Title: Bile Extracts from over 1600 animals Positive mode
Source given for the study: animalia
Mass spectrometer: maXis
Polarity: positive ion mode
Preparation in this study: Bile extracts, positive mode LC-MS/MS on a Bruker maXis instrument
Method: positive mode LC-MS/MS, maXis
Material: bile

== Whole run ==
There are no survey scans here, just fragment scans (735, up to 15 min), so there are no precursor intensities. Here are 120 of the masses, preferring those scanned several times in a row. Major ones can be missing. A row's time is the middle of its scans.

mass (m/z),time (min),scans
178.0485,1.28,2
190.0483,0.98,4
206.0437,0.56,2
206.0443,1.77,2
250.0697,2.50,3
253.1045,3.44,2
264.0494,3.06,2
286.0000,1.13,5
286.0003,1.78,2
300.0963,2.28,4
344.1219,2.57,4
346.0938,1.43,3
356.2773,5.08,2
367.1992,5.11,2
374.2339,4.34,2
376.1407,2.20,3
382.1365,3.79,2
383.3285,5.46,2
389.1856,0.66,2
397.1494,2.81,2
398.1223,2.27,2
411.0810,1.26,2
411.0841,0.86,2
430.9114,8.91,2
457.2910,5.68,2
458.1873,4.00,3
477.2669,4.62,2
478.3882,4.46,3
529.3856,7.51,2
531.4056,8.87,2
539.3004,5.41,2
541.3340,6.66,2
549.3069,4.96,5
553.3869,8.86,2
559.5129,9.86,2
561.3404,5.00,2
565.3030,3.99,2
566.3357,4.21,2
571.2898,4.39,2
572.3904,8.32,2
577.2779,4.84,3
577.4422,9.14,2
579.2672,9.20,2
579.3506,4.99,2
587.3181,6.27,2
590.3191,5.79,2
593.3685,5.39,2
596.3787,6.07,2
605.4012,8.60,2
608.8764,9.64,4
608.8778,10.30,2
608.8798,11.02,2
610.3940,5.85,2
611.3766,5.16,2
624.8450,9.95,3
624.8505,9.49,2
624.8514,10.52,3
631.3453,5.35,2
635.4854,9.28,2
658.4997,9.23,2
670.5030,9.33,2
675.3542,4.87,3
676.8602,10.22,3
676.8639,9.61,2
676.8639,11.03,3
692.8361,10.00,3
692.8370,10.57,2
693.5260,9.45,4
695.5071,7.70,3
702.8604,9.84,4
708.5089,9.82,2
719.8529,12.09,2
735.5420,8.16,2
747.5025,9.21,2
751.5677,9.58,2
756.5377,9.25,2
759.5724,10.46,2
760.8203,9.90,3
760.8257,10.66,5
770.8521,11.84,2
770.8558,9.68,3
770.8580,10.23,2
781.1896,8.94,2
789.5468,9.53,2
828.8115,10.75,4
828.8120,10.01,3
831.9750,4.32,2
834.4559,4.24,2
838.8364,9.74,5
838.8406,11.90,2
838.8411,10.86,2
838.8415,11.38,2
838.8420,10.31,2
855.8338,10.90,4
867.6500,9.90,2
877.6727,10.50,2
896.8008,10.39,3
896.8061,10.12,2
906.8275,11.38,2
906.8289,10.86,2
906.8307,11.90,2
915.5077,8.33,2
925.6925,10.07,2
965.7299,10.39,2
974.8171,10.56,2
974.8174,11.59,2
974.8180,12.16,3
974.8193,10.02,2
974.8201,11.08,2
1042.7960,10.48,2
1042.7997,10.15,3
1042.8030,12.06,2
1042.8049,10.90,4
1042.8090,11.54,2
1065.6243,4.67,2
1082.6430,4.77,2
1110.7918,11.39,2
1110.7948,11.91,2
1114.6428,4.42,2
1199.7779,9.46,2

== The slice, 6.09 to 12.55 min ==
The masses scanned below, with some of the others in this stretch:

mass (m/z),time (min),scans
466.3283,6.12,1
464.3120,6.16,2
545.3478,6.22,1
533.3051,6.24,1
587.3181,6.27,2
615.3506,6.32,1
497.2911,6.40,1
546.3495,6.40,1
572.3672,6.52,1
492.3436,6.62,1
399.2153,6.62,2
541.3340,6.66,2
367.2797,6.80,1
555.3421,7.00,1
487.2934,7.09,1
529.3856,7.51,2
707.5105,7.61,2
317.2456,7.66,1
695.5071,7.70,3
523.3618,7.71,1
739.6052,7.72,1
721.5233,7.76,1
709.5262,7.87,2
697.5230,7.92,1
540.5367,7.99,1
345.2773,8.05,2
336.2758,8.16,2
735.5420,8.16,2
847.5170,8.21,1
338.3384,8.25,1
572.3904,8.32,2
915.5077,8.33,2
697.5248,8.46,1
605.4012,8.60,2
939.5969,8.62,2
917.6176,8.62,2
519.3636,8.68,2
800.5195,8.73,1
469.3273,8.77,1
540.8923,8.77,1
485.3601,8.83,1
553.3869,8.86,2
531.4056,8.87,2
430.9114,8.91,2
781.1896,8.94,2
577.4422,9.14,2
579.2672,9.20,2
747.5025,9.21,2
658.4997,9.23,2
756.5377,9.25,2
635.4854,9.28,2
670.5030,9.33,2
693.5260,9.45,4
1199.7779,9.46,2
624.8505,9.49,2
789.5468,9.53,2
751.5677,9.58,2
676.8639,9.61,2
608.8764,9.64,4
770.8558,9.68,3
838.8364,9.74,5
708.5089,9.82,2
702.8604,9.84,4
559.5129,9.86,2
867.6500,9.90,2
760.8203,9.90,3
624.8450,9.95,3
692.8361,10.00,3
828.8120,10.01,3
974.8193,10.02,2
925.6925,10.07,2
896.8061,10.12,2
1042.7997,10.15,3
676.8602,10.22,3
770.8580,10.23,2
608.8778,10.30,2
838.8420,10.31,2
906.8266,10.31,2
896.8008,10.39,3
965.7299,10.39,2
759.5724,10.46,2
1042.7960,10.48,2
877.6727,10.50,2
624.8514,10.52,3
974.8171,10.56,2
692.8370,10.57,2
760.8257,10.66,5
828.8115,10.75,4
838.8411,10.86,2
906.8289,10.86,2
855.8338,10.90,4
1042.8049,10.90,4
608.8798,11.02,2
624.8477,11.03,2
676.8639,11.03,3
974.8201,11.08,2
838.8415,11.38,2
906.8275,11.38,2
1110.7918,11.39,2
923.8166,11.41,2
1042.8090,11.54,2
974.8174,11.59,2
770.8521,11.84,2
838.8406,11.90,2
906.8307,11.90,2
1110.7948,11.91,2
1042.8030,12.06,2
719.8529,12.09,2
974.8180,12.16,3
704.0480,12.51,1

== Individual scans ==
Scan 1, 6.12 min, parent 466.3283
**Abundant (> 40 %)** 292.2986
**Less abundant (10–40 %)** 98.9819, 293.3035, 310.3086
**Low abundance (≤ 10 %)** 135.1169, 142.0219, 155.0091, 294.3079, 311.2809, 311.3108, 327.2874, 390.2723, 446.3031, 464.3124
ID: Likely the lipid LPE O-18:1 (C23H48NO6P, [M+H]+).
Peak assignments: 390.2723: C20H41NO4P+ loss of C3H8O2; 310.3086: C20H40NO+ loss of C3H9O5P; 292.2986: C20H38N+; 155.0091: C3H8O5P+

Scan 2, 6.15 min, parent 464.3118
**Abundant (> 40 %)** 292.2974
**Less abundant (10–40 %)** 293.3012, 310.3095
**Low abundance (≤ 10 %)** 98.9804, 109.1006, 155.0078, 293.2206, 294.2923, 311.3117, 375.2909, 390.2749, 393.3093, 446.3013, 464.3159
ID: C23H47NO6P+; most likely C23H46NO6P as [M+H]+. No structure assigned. Likely class: Glycerophospholipids.
Peak assignments: 464.3159: precursor; 390.2749: C20H41NO4P+ loss of C3H6O2; 310.3095: C20H40NO+ loss of C3H7O5P; 292.2974: C20H38N+ loss of C3H9O6P
Candidates for C23H46NO6P [M+H]+, with the chance of each: CCCCCC=CCC=CCCCCCCCCNCCOP(=O)(O)OCC(O)CO (in silico) 14%; none of these 86%

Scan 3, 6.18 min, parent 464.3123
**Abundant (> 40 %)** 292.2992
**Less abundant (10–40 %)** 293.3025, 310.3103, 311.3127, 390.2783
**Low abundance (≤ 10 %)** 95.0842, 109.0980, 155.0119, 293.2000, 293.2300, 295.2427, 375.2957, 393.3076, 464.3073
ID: C23H47NO6P+; most likely C23H46NO6P as [M+H]+. No structure assigned.
Peak assignments: 464.3073: precursor; 390.2783: C20H41NO4P+ loss of C3H6O2; 310.3103: C20H40NO+ loss of C3H7O5P; 295.2427: C22H31+; 292.2992: C20H38N+ loss of C3H9O6P; 95.0842: C7H11+
Candidates for C23H46NO6P [M+H]+, with the chance of each: CCCCCC=CCC=CCCCCCCCCNCCOP(=O)(O)OCC(O)CO (in silico) 14%; none of these 86%

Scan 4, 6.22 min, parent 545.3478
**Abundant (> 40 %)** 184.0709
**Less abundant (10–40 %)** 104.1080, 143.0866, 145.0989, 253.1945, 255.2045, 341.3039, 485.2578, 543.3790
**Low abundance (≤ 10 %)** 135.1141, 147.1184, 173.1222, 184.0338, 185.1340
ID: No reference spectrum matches. No formula scored well. Low-mass fragments fit 104.1080 C5H14NO+.

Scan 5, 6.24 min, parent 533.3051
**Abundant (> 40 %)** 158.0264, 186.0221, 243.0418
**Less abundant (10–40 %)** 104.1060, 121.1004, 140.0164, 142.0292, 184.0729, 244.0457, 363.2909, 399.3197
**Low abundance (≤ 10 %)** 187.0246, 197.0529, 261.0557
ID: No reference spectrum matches. No formula scored well. Low-mass fragments fit 104.1060 C5H14NO+.

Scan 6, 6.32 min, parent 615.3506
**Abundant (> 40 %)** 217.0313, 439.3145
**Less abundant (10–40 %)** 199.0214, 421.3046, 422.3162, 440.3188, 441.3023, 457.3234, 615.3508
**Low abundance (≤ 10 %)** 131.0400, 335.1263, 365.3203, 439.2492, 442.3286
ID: Ion formula probably C33H52NaO9+. This scan alone may not settle the call.
Peak assignments: 615.3508: precursor; 439.3145: C27H44NaO3+ loss of C6H8O6; 421.3046: C27H42NaO2+ loss of C6H10O7; 217.0313: C6H10NaO7+; 199.0214: C6H8NaO6+

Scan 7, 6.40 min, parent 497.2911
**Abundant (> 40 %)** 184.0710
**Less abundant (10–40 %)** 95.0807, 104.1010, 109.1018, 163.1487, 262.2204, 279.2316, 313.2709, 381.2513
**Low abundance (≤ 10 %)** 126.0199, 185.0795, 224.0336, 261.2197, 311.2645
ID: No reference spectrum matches. No formula scored well. Low-mass fragments fit 163.1487 C12H19+, 109.1018 C8H13+.

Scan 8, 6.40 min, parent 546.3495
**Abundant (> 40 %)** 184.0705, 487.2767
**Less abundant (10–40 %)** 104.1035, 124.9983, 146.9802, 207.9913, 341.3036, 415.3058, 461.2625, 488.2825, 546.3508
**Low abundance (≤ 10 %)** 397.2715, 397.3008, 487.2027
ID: Likely the lipid LPC 18:0 (C26H54NO7P, [M+Na]+).
Peak assignments: 546.3508: precursor; 487.2767: C23H45NaO7P+ loss of C3H9N; 461.2625: C21H43NaO7P+ loss of C5H11N; 341.3036: C21H41O3+; 146.9802: C2H5NaO4P+

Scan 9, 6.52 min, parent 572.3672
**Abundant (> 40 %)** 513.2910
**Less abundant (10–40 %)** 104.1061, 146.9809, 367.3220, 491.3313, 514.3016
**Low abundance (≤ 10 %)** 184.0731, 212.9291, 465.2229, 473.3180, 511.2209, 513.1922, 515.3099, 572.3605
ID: Likely the lipid LPC 20:1 (C28H56NO7P, [M+Na]+).
Peak assignments: 515.3099: C25H49NaO7P+ loss of C3H7N; 513.2910: C25H47NaO7P+ loss of C3H9N; 367.3220: C23H43O3+; 146.9809: C2H5NaO4P+; 104.1061: C5H14NO+

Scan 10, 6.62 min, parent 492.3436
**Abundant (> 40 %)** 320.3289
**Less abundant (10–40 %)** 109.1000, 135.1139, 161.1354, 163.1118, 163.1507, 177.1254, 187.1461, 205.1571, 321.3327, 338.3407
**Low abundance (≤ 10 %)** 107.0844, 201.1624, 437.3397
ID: Likely the lipid LPE O-20:2 (C25H50NO6P, [M+H]+). This scan alone may not settle the call.
Peak assignments: 437.3397: C23H50O5P+ loss of C2HNO; 338.3407: C22H44NO+ loss of C3H7O5P; 320.3289: C22H42N+ loss of C3H9O6P; 205.1571: C14H21O+; 201.1624: C15H21+; 187.1461: C14H19+; 163.1118: C11H15O+; 109.1000: C8H13+; 107.0844: C8H11+

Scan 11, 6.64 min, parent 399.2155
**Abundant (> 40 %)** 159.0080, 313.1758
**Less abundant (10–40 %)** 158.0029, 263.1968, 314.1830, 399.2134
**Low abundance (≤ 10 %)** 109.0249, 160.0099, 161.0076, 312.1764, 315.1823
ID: Ion formula probably C19H36NaO5S+.
Peak assignments: 399.2134: precursor; 263.1968: C15H28NaO2+ loss of C4H8O3S; 109.0249: C4H6NaO2+

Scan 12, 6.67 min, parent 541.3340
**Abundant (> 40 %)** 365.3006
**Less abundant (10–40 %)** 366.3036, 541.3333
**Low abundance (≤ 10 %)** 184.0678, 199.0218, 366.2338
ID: Ion formula probably C27H50NaO9+.
Peak assignments: 541.3333: precursor; 365.3006: C21H42NaO3+ loss of C6H8O6

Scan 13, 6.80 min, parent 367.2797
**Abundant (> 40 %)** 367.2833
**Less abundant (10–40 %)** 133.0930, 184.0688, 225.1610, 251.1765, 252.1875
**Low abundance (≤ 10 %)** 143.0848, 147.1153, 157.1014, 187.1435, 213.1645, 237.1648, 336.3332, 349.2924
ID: Composition C20H40NaO4+; not identified further. This ion alone may not settle the call.

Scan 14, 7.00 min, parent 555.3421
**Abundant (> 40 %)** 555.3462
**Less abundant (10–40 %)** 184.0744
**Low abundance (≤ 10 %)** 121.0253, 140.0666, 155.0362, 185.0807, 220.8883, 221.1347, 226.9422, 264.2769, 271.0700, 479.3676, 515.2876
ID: Ion formula probably C26H53NO9P+. The selected precursor is its M+1 isotope peak.

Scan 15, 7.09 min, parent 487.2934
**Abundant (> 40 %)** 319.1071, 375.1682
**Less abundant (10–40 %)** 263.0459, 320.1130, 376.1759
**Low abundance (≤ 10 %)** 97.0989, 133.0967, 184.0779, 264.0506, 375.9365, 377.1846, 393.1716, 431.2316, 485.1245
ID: Tentatively CC(C)(C)c1cc2c(c(C(C)(C)C)c1)OP(=O)(O)Oc1c(cc(C(C)(C)C)cc1C(C)(C)C)C2 (C29H43O4P, [M+H]+).
Peak assignments: 431.2316: C25H36O4P+ loss of C4H8; 377.1846: C21H30O4P+ loss of C8H14; 375.1682: C21H28O4P+ loss of C8H16; 319.1071: C17H20O4P+ loss of C12H24; 263.0459: C13H12O4P+
Candidates for C29H43O4P [M+H]+, with the chance of each: CC(C)(C)c1cc2c(c(C(C)(C)C)c1)OP(=O)(O)Oc1c(cc(C(C)(C)C)cc1C(C)(C)C)C2 51%; CC(C)(C)c1ccc2c(C(C)(C)C)c1Cc1c(C(C)(C)C)ccc(c1C(C)(C)C)OP(=O)(O)O2 4%; COP1(=O)Oc2c(cc(C(C)(C)C)cc2C(C)(C)C)-c2cc(C(C)(C)C)cc(C(C)(C)C)c2O1 4%; CC(C)(C)c1cc2c(c(C(C)(C)C)c1)Cc1c(cc(C(C)(C)C)cc1C(C)(C)C)OP(=O)(O)O2 4%; none of these 37%

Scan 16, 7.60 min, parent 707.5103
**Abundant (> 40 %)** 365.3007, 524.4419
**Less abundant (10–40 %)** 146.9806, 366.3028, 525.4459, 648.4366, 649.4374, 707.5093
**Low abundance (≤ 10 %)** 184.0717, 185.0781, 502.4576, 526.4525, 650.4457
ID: [M+Na]+ of SM 33:3;O2, C38H73N2O6P.
Peak assignments: 707.5093: precursor; 648.4366: C35H64NNaO6P+ loss of C3H9N

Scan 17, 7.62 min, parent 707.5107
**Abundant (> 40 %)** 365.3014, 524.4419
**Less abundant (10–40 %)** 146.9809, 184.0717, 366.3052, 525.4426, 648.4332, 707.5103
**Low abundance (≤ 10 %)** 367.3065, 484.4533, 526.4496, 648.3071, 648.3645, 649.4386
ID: [M+Na]+ of SM 33:3;O2, C38H73N2O6P.
Peak assignments: 707.5103: precursor; 648.4332: C35H64NNaO6P+ loss of C3H9N

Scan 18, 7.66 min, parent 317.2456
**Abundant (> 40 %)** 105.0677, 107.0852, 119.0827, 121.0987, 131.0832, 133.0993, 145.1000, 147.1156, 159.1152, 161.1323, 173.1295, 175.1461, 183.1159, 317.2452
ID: Ion formula probably C21H33O2+. This scan alone may not settle the call.

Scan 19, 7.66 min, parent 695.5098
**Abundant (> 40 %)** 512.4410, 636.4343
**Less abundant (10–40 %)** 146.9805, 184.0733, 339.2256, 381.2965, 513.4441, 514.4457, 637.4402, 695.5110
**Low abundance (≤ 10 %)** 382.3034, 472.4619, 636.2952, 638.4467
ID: C37H73N2NaO6P+; most likely C37H73N2O6P as [M+Na]+. No structure assigned.
Peak assignments: 695.5110: precursor; 638.4467: C34H66NNaO6P+ loss of C3H7N; 636.4343: C34H64NNaO6P+ loss of C3H9N

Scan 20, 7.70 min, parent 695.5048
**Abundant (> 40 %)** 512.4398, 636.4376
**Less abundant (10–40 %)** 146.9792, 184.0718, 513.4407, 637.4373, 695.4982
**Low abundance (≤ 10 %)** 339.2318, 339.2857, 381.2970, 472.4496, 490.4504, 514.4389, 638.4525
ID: C37H73N2NaO6P+; most likely C37H73N2O6P as [M+Na]+. No structure assigned. Likely class: Sphingolipids.
Peak assignments: 638.4525: C34H66NNaO6P+ loss of C3H7N; 636.4376: C34H64NNaO6P+ loss of C3H9N

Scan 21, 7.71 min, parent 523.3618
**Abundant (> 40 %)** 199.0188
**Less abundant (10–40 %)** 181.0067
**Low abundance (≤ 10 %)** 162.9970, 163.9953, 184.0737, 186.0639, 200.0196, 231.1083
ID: Composition C28H52NaO7+; not identified further. This scan alone may not settle the call.

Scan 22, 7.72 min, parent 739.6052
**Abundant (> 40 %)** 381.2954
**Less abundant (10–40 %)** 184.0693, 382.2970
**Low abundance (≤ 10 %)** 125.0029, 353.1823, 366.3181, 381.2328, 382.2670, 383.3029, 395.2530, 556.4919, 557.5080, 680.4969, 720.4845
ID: Composition C42H84NaO8+; not identified further.
Peak assignments: 381.2954: C21H42NaO4+

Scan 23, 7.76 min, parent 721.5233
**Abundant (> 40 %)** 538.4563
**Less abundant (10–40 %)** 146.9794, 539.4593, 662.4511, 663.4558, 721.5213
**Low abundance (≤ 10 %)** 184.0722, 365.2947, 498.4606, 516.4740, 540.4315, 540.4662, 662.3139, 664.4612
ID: C39H75N2NaO6P+; most likely C39H75N2O6P as [M+Na]+. No structure assigned.
Peak assignments: 721.5213: precursor; 662.4511: C36H66NNaO6P+ loss of C3H9N

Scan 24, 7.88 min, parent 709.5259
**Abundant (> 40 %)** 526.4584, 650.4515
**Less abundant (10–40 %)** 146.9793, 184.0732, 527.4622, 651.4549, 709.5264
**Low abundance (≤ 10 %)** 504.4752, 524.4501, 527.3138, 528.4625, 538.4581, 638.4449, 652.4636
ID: [M+Na]+ of SM 33:2;O2, C38H75N2O6P.
Peak assignments: 709.5264: precursor; 652.4636: C35H68NNaO6P+ loss of C3H7N; 650.4515: C35H66NNaO6P+ loss of C3H9N

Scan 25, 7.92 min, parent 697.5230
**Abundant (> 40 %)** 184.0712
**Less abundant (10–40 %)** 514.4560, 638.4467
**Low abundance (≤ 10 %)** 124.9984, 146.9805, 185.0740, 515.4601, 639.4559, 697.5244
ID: Composition C37H75N2NaO6P+; not identified further.
Peak assignments: 697.5244: precursor; 638.4467: C34H66NNaO6P+ loss of C3H9N

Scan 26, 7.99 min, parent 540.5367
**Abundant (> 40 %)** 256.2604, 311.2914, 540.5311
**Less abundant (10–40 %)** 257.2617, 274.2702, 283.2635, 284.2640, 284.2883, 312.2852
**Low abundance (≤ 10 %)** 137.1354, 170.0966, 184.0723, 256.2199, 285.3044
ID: Composition C34H70NO3+; not identified further. This scan alone may not settle the call.

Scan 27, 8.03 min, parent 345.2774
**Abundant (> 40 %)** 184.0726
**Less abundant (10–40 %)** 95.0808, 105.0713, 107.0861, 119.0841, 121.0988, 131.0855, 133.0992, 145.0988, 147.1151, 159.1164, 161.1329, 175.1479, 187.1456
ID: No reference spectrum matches. No formula scored well. Low-mass fragments fit 161.1329 C12H17+, 131.0855 C10H11+, 107.0861 C8H11+.

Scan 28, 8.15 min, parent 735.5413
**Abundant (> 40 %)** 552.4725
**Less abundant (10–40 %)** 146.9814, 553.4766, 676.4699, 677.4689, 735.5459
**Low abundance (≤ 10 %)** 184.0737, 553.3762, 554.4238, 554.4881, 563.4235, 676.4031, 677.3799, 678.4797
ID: C40H77N2NaO6P+; most likely C40H77N2O6P as [M+Na]+. No structure assigned.
Peak assignments: 735.5459: precursor; 678.4797: C37H70NNaO6P+ loss of C3H7N; 676.4699: C37H68NNaO6P+ loss of C3H9N

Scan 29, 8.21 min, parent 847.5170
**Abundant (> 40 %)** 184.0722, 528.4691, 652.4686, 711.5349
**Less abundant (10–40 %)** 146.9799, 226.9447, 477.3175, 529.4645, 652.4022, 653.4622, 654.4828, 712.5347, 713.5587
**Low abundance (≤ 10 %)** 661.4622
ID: Ion formula probably C44H77N2NaO10P+. This ion alone may not settle the call.
Peak assignments: 146.9799: C4N2NaO3+

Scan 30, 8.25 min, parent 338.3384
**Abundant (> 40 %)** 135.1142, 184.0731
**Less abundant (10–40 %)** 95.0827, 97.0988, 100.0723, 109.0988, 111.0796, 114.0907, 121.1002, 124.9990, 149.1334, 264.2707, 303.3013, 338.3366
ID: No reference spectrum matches. No formula scored well. Neutral losses: H2O + NH3 to 303.3013.

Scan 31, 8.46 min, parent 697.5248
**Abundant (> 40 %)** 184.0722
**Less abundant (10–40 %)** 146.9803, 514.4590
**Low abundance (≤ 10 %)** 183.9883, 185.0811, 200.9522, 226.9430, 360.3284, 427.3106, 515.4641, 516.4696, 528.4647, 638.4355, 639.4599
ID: C39H74N2O6P+; most likely C39H73N2O6P as [M+H]+. No structure assigned. Likely class: Sphingolipids.
Peak assignments: 514.4590: C34H60NO2+ loss of C5H14NO4P; 427.3106: C23H44N2O3P+; 360.3284: C24H42NO+; 184.0722: C5H15NO4P+

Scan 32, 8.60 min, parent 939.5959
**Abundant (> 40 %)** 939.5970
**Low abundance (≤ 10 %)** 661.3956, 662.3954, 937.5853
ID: Ion formula probably C49H89NaO13P+. This scan alone may not settle the call.

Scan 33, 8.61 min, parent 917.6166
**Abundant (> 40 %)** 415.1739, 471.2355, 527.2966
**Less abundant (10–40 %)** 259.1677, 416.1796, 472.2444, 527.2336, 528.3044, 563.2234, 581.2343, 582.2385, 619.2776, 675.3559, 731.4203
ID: Tentatively CC(C)(C)c1cc(CCC(=O)OCC(CO)(COC(=O)CCc2cc(C(C)(C)C)c(O)c(C(C)(C)C)c2)COC(=O)CCc2cc(C(C)(C)C)c(O)c(C(C)(C)C)c2)cc(C(C)(C)C)c1O (C56H84O10, [M+H]+). This scan alone may not settle the call.
Peak assignments: 731.4203: C44H59O9+ loss of C12H26O; 675.3559: C40H51O9+; 581.2343: C32H37O10+; 563.2234: C32H35O9+; 527.2966: C31H43O7+; 415.1739: C23H27O7+; 259.1677: C17H23O2+
Candidates for C56H84O10 [M+H]+, with the chance of each: CC(C)(C)c1cc(CCC(=O)OCC(CO)(COC(=O)CCc2cc(C(C)(C)C)c(O)c(C(C)(C)C)c2)COC(=O)CCc2cc(C(C)(C)C)c(O)c(C(C)(C)C)c2)cc(C(C)(C)C)c1O 68%; none of these 32%

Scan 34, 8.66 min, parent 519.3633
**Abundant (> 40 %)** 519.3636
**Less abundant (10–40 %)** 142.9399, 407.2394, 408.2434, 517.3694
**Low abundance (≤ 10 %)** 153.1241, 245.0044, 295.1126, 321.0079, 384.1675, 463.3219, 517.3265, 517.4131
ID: C29H52NaO6+; most likely C29H52O6 as [M+Na]+. No structure assigned. This scan alone may not settle the call.
Peak assignments: 519.3636: precursor; 407.2394: C21H36NaO6+ loss of C8H16; 295.1126: C13H20NaO6+; 153.1241: C8H18NaO+

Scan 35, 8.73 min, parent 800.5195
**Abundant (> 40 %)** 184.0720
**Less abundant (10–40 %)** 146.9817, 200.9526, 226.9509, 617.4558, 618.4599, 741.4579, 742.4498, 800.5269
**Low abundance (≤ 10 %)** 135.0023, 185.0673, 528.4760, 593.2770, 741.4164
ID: Likely the lipid PC 38:8;O (C46H76NO9P, [M+H-H2O]+).
Peak assignments: 800.5269: precursor; 742.4498: C42H65NO8P+ loss of C4H10; 528.4760: C35H62NO2+; 184.0720: C5H15NO4P+

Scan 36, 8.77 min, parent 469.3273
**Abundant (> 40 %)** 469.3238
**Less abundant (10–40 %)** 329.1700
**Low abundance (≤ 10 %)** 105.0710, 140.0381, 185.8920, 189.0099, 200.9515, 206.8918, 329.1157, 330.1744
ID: C28H46NaO4+; most likely C28H46O4 as [M+Na]+. No structure assigned.

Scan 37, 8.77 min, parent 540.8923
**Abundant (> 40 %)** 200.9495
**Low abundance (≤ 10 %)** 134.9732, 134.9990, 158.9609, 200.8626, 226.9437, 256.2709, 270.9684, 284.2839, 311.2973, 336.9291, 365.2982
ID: Reads as inorganic or metal-containing ion.

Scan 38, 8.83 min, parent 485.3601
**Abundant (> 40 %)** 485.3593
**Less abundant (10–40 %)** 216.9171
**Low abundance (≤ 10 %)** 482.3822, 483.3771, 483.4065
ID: Ion formula probably C29H50NaO4+. This ion alone may not settle the call.

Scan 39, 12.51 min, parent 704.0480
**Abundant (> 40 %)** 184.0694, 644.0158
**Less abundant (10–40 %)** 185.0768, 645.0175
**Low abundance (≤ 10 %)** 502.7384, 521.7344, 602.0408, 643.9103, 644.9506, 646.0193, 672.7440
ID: Formula C18H20F3N3O23 ([M+H]+), rings plus double bonds: 9. No structure assigned.

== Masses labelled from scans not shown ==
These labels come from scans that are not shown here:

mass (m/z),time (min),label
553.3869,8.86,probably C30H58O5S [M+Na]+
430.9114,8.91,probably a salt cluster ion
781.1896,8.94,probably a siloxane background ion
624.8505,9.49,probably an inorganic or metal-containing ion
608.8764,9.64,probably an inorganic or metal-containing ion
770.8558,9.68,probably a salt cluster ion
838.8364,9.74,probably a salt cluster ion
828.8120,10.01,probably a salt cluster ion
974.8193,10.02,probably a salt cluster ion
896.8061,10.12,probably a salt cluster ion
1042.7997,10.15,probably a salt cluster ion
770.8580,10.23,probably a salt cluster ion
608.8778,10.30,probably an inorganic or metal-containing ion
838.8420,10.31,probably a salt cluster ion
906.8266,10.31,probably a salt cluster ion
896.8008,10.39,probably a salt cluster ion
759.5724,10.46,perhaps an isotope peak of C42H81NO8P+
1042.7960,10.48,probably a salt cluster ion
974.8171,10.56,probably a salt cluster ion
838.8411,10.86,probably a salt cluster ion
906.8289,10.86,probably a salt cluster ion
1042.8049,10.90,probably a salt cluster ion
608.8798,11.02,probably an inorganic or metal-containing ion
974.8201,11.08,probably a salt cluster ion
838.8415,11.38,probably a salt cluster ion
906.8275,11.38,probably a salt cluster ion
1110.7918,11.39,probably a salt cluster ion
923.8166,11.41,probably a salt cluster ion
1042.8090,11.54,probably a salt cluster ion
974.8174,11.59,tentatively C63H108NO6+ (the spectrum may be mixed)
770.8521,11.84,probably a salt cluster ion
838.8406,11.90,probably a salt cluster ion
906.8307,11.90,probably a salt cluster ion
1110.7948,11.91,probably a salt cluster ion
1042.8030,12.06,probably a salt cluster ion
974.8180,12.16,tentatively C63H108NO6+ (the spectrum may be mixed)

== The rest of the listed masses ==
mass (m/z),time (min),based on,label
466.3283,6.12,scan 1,"likely LPE O-18:1, C23H48NO6P [M+H]+"
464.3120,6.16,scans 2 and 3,probably C23H46NO6P [M+H]+
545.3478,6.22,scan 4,unassigned
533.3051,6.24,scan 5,unassigned
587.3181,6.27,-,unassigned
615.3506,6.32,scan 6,tentatively C33H52NaO9+
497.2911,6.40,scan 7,unassigned
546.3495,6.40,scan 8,"likely LPC 18:0, C26H54NO7P [M+Na]+"
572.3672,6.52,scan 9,"likely LPC 20:1, C28H56NO7P [M+Na]+"
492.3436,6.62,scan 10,"likely LPE O-20:2, C25H50NO6P [M+H]+"
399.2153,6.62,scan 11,tentatively C19H36NaO5S+
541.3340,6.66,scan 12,tentatively C27H50NaO9+
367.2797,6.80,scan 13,probably C20H40NaO4+
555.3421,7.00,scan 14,perhaps an isotope peak of C26H53NO9P+
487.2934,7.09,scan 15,"tentatively CC(C)(C)c1cc2c(c(C(C)(C)C)c1)OP(=O)(O)Oc1c(cc(C(C)(C)C)cc1C(C)(C)C)C2, C29H43O4P [M+H]+, usually a lab contaminant"
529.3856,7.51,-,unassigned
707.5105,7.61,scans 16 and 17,"SM 33:3;O2, C38H73N2O6P [M+Na]+"
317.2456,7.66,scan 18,tentatively C21H33O2+
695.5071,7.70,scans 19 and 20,probably C37H73N2O6P [M+Na]+
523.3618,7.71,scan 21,probably C28H52NaO7+
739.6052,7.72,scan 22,C42H84NaO8+
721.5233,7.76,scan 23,probably C39H75N2O6P [M+Na]+
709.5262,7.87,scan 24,"SM 33:2;O2, C38H75N2O6P [M+Na]+"
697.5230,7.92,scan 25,C37H75N2NaO6P+
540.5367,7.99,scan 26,probably C34H70NO3+
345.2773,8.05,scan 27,unassigned
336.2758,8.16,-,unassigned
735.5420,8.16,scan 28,probably C40H77N2O6P [M+Na]+
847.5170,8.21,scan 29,tentatively C44H77N2NaO10P+
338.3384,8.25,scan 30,unassigned
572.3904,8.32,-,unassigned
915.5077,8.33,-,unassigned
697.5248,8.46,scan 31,probably C39H73N2O6P [M+H]+
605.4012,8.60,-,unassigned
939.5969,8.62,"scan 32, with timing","tentatively C49H89NaO13P+, though it may just be [M+Na]+ of the molecule that gives 917.6176 (C56H84O10), usually a lab contaminant"
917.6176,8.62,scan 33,"tentatively CC(C)(C)c1cc(CCC(=O)OCC(CO)(COC(=O)CCc2cc(C(C)(C)C)c(O)c(C(C)(C)C)c2)COC(=O)CCc2cc(C(C)(C)C)c(O)c(C(C)(C)C)c2)cc(C(C)(C)C)c1O, C56H84O10 [M+H]+, usually a lab contaminant"
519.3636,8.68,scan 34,probably C29H52O6 [M+Na]+
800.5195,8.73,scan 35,"likely PC 38:8;O, C46H76NO9P [M+H-H2O]+"
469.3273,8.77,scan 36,probably C28H46O4 [M+Na]+
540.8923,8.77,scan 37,probably an inorganic or metal-containing ion
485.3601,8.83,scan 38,tentatively C29H50NaO4+
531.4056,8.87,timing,probably [M+H]+ of the molecule that gives 553.3869 (C30H58O5S)
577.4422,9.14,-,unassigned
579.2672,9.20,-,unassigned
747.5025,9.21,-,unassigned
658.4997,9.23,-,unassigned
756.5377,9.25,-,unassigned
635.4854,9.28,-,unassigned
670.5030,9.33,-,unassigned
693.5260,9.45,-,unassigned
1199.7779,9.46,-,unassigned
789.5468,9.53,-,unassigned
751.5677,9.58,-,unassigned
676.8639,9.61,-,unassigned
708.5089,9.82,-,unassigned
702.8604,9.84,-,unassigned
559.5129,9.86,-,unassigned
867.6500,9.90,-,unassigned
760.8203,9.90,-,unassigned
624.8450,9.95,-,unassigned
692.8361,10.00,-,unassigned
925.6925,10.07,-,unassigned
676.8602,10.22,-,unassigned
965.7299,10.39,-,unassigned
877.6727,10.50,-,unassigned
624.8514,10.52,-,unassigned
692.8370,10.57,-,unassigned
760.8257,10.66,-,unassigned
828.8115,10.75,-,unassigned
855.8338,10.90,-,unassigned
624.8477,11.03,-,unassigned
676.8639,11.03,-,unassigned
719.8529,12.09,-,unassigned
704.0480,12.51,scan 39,probably C18H20F3N3O23 [M+H]+

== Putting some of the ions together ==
- At 8.86 min, 2 masses probably come from one molecule, C30H58O5S: 553.3869 [M+Na]+ and 531.4056 [M+H]+.